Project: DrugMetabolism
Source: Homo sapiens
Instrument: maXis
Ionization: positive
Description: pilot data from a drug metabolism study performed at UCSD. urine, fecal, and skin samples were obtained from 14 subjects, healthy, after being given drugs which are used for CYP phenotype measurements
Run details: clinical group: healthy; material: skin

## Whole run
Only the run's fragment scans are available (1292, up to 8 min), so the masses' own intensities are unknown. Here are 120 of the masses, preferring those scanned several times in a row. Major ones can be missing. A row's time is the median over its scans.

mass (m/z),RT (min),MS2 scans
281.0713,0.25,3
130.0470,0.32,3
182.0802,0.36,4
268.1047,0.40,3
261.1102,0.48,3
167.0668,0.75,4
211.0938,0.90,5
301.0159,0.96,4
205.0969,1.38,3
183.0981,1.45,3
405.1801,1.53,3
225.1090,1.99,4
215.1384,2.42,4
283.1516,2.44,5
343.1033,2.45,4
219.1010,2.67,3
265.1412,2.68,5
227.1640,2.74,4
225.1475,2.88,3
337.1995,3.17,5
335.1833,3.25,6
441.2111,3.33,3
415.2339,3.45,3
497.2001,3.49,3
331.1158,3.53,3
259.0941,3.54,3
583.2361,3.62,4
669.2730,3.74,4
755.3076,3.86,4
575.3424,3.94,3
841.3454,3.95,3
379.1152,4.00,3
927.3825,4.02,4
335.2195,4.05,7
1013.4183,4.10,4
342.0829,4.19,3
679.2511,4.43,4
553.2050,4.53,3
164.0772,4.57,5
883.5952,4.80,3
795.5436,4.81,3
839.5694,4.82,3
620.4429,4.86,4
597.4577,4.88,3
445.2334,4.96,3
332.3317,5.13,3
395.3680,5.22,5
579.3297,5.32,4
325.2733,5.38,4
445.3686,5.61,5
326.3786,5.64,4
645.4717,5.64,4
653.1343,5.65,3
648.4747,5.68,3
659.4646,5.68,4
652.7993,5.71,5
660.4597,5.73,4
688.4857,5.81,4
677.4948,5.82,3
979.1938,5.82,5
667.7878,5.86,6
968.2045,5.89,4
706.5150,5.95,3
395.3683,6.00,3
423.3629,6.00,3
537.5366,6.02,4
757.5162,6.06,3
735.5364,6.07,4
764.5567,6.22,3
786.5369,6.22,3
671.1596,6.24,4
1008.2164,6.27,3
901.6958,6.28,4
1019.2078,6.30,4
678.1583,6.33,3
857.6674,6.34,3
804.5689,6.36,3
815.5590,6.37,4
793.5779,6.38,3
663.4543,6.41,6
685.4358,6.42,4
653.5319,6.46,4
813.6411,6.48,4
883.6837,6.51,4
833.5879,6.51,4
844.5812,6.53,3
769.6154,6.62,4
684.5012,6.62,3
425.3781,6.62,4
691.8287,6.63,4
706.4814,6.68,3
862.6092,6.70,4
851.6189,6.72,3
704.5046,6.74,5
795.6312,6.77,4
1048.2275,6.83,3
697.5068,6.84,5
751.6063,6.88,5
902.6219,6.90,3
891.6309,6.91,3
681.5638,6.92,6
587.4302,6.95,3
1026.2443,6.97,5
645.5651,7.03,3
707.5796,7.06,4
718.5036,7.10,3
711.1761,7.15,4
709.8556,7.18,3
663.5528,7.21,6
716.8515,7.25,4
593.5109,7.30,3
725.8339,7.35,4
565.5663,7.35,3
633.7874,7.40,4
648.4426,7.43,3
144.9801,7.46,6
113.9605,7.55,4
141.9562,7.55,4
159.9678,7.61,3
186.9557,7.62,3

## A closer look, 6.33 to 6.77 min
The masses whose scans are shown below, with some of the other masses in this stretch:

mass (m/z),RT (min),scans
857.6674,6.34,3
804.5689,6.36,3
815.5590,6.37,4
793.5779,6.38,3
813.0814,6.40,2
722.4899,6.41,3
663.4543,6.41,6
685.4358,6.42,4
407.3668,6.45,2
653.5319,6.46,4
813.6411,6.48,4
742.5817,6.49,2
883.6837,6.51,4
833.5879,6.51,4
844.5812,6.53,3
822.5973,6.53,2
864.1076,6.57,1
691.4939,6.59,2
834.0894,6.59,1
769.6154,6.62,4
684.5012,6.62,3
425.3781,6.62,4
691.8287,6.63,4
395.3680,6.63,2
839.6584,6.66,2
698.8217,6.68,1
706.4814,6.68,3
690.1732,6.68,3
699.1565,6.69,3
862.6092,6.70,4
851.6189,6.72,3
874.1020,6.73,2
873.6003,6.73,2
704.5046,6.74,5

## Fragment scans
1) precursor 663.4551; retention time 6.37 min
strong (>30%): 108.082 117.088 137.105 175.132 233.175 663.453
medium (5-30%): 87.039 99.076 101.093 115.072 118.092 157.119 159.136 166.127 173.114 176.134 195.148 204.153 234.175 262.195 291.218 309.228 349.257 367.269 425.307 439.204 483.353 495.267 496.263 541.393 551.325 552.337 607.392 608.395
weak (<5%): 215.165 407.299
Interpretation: The ion is C42H64O4P+. This scan alone may not settle the call. Much of the strong signal is not assigned to this ion.

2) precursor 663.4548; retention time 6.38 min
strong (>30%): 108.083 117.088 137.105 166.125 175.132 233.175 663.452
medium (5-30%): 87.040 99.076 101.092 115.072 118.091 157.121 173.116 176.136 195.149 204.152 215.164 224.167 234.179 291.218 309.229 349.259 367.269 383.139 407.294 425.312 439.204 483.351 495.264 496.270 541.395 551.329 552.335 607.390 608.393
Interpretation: The ion is C42H64O4P+. This scan alone may not settle the call. Much of the strong signal is not assigned to this ion.

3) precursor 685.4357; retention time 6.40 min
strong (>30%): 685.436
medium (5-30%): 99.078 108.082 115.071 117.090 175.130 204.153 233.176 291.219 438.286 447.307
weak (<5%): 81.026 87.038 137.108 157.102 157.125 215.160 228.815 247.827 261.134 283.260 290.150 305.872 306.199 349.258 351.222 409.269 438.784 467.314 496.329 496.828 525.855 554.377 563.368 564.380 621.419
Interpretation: The ion is C42H63NaO4P+. Another ion of the same compound would help confirm this.

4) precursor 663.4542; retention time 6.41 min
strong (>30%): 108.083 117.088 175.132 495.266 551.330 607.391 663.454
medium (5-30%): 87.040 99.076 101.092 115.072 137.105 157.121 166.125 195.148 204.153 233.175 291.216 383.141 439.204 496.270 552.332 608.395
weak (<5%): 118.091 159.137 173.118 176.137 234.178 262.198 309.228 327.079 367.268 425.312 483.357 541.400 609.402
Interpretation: The ion is C42H64O4P+. This scan alone may not settle the call.

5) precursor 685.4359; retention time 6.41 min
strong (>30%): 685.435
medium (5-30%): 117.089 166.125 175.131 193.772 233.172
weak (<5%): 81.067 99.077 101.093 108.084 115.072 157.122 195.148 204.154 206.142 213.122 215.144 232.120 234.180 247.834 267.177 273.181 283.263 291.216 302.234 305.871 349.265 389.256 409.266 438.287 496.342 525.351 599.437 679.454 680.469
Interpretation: The ion is C42H63NaO4P+. Another ion of the same compound would help confirm this.

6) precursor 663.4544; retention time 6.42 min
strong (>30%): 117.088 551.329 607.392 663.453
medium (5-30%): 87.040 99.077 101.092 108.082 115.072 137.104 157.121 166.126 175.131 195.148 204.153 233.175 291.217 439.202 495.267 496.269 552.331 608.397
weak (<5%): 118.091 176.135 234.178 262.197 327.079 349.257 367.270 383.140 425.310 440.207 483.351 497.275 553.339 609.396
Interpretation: [M+H]+ of C42H63O4P; a weak lead is Tris(2,4-di-tert-butylphenyl)phosphate, CC(C)(C)c1ccc(OP(=O)(Oc2ccc(C(C)(C)C)cc2C(C)(C)C)Oc2ccc(C(C)(C)C)cc2C(C)(C)C)c(C(C)(C)C)c1 or something close to it. This scan alone may not settle the call.
Candidates for C42H63O4P [M+H]+, with the chance of each:
- Tris(2,4-di-tert-butylphenyl)phosphate, CC(C)(C)c1ccc(OP(=O)(Oc2ccc(C(C)(C)C)cc2C(C)(C)C)Oc2ccc(C(C)(C)C)cc2C(C)(C)C)c(C(C)(C)C)c1 (0.46)
- tris(2,6-ditert-butylphenyl) phosphate, CC(C)(C)c1cccc(C(C)(C)C)c1OP(=O)(Oc1c(C(C)(C)C)cccc1C(C)(C)C)Oc1c(C(C)(C)C)cccc1C(C)(C)C (0.05)
- none of these (0.49)
Fragment ions:
- 383.140 C22H24O4P+
- 439.202 C26H32O4P+
- 495.267 C30H40O4P+ loss of C12H24
- 551.329 C34H48O4P+ loss of C8H16
- 553.339 C34H50O4P+ loss of C8H14
- 607.392 C38H56O4P+ loss of C4H8
- 663.453 C42H64O4P+ precursor

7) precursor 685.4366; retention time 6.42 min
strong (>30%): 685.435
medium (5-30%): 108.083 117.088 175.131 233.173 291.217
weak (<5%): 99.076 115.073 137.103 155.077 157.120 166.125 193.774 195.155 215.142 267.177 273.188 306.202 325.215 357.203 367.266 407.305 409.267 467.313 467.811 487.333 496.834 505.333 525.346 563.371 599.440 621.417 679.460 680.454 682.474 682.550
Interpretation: Appears at about the same time as scan 6, and the two masses fit one molecule, C42H63O4P, as [M+H]+ there and [M+Na]+ here. The ion is then C42H63NaO4P+.

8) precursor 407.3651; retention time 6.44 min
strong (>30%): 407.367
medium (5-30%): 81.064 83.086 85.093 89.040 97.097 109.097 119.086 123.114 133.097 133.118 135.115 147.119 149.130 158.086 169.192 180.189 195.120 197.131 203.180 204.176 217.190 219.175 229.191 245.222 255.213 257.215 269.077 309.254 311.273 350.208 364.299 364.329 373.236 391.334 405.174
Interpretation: The ion is C30H47+. This scan alone may not settle the call.

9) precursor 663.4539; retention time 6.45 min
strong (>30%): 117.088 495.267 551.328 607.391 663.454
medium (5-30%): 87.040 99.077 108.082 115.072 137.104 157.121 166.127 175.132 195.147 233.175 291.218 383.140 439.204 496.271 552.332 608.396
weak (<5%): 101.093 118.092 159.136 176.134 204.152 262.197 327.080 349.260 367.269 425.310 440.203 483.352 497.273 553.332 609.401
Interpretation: [M+H]+ of C42H63O4P; best candidate, uncertain: Tris(2,4-di-tert-butylphenyl)phosphate, CC(C)(C)c1ccc(OP(=O)(Oc2ccc(C(C)(C)C)cc2C(C)(C)C)Oc2ccc(C(C)(C)C)cc2C(C)(C)C)c(C(C)(C)C)c1. Likely class: Organic phosphoric acids and derivatives.
Candidates for C42H63O4P [M+H]+, with the chance of each:
- Tris(2,4-di-tert-butylphenyl)phosphate, CC(C)(C)c1ccc(OP(=O)(Oc2ccc(C(C)(C)C)cc2C(C)(C)C)Oc2ccc(C(C)(C)C)cc2C(C)(C)C)c(C(C)(C)C)c1 (0.52)
- tris(2,6-ditert-butylphenyl) phosphate, CC(C)(C)c1cccc(C(C)(C)C)c1OP(=O)(Oc1c(C(C)(C)C)cccc1C(C)(C)C)Oc1c(C(C)(C)C)cccc1C(C)(C)C (0.05)
- none of these (0.43)
Fragment ions:
- 383.140 C22H24O4P+
- 439.204 C26H32O4P+
- 483.352 C28H52O4P+ loss of C14H12
- 495.267 C30H40O4P+ loss of C12H24
- 551.328 C34H48O4P+ loss of C8H16
- 607.391 C38H56O4P+ loss of C4H8
- 663.454 C42H64O4P+ precursor

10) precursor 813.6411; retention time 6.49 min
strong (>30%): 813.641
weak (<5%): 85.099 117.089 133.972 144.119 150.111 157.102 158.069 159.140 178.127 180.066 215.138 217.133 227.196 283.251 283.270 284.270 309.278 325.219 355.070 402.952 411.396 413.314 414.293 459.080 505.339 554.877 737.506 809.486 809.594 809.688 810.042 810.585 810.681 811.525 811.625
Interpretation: Low-mass fragments fit 150.111 C6H16NO3+, 85.099 C6H13+.

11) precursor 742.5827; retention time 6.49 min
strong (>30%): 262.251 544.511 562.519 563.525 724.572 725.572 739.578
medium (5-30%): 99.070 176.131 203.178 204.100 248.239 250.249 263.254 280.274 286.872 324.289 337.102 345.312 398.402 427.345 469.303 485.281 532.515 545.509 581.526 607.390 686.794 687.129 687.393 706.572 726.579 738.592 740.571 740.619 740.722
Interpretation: Likely the lipid HexCer 36:2;O3 (C42H79NO9, [M+H]+).
Fragment ions:
- 203.178 C15H23+
- 204.100 C12H14NO2+
- 248.239 C17H30N+
- 262.251 C18H32N+
- 324.289 C20H38NO2+
- 345.312 C24H41O+
- 544.511 C36H66NO2+ loss of C6H14O7
- 562.519 C36H68NO3+ loss of C6H12O6
- 581.526 C40H69O2+
- 724.572 C42H78NO8+ loss of H2O

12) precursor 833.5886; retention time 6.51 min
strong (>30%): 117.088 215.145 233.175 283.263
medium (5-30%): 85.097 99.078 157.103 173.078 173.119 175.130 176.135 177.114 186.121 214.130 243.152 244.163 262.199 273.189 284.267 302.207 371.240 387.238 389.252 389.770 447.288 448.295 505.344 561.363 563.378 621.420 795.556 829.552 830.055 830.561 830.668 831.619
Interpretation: Ion formula probably C48H83NO8P+. What was isolated is the M+1 isotope of that ion.

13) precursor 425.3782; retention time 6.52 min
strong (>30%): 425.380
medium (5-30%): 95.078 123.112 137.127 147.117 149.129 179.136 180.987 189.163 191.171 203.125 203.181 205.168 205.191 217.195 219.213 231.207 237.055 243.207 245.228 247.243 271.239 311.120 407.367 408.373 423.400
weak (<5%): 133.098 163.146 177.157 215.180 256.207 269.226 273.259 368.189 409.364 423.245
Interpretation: The ion is C30H49O+.

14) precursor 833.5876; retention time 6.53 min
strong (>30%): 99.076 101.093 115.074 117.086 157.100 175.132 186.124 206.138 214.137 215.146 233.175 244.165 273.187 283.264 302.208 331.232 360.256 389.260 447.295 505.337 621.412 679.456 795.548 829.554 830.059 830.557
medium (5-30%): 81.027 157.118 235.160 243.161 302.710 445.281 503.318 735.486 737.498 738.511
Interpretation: Tentatively the lipid PC 40:7 (C48H82NO8P, [M+H]+). What was isolated is the M+1 isotope of that ion.

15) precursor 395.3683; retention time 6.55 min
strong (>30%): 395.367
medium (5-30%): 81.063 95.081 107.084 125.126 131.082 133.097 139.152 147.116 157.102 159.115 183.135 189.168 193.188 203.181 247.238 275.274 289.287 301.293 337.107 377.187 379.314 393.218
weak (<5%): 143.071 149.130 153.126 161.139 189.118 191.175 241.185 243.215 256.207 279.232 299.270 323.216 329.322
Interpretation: The ion is C29H47+. This scan alone may not settle the call.

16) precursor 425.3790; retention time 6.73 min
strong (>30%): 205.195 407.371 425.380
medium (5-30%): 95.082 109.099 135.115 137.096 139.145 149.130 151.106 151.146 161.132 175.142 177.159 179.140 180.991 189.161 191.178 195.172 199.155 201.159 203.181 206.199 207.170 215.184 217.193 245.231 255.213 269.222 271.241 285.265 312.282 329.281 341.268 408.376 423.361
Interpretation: The ion is C30H49O+.

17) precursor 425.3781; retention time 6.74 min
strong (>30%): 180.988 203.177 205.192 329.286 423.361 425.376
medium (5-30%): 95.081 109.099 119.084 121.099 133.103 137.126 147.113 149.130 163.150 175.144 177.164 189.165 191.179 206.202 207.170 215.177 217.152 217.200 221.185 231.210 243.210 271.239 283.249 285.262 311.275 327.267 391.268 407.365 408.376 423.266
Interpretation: The ion is C30H49O+.

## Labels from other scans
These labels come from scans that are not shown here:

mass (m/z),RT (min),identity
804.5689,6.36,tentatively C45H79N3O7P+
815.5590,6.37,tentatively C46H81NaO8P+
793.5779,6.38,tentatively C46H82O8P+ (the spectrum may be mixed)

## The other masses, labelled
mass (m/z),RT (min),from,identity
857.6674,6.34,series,"probably an ethoxylated polymer, in a series with steps of C2H4O"
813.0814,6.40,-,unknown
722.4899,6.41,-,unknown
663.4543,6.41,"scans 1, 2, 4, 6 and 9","tentatively Tris(2,4-di-tert-butylphenyl)phosphate or an isomer, C42H63O4P [M+H]+, usually a lab contaminant"
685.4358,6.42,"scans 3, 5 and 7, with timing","probably [M+Na]+ of the molecule that gives 663.4543 (tentatively Tris(2,4-di-tert-butylphenyl)phosphate or an isomer), usually a lab contaminant"
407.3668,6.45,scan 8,probably C30H47+
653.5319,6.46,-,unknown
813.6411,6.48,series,"probably an ethoxylated polymer, in a series with steps of C2H4O"
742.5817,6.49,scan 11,"likely HexCer 36:2;O3, C42H79NO9 [M+H]+"
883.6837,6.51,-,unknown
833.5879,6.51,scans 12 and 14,perhaps an isotope peak of C48H83NO8P+
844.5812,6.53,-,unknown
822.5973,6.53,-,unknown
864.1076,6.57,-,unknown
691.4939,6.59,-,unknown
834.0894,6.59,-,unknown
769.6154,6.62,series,"probably an ethoxylated polymer, in a series with steps of C2H4O"
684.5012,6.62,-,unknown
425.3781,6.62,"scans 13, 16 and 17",probably C30H49O+
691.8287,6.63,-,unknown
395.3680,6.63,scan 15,probably C29H47+
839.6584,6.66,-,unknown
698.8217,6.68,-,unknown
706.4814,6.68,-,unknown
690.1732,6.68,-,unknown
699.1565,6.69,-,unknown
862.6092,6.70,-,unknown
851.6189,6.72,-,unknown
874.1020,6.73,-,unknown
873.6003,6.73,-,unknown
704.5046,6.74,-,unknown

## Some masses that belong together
- At 6.41 min, 2 masses probably come from one molecule, tentatively Tris(2,4-di-tert-butylphenyl)phosphate or an isomer (C42H63O4P), usually a lab contaminant: 663.4543 [M+H]+ and 685.4358 [M+Na]+.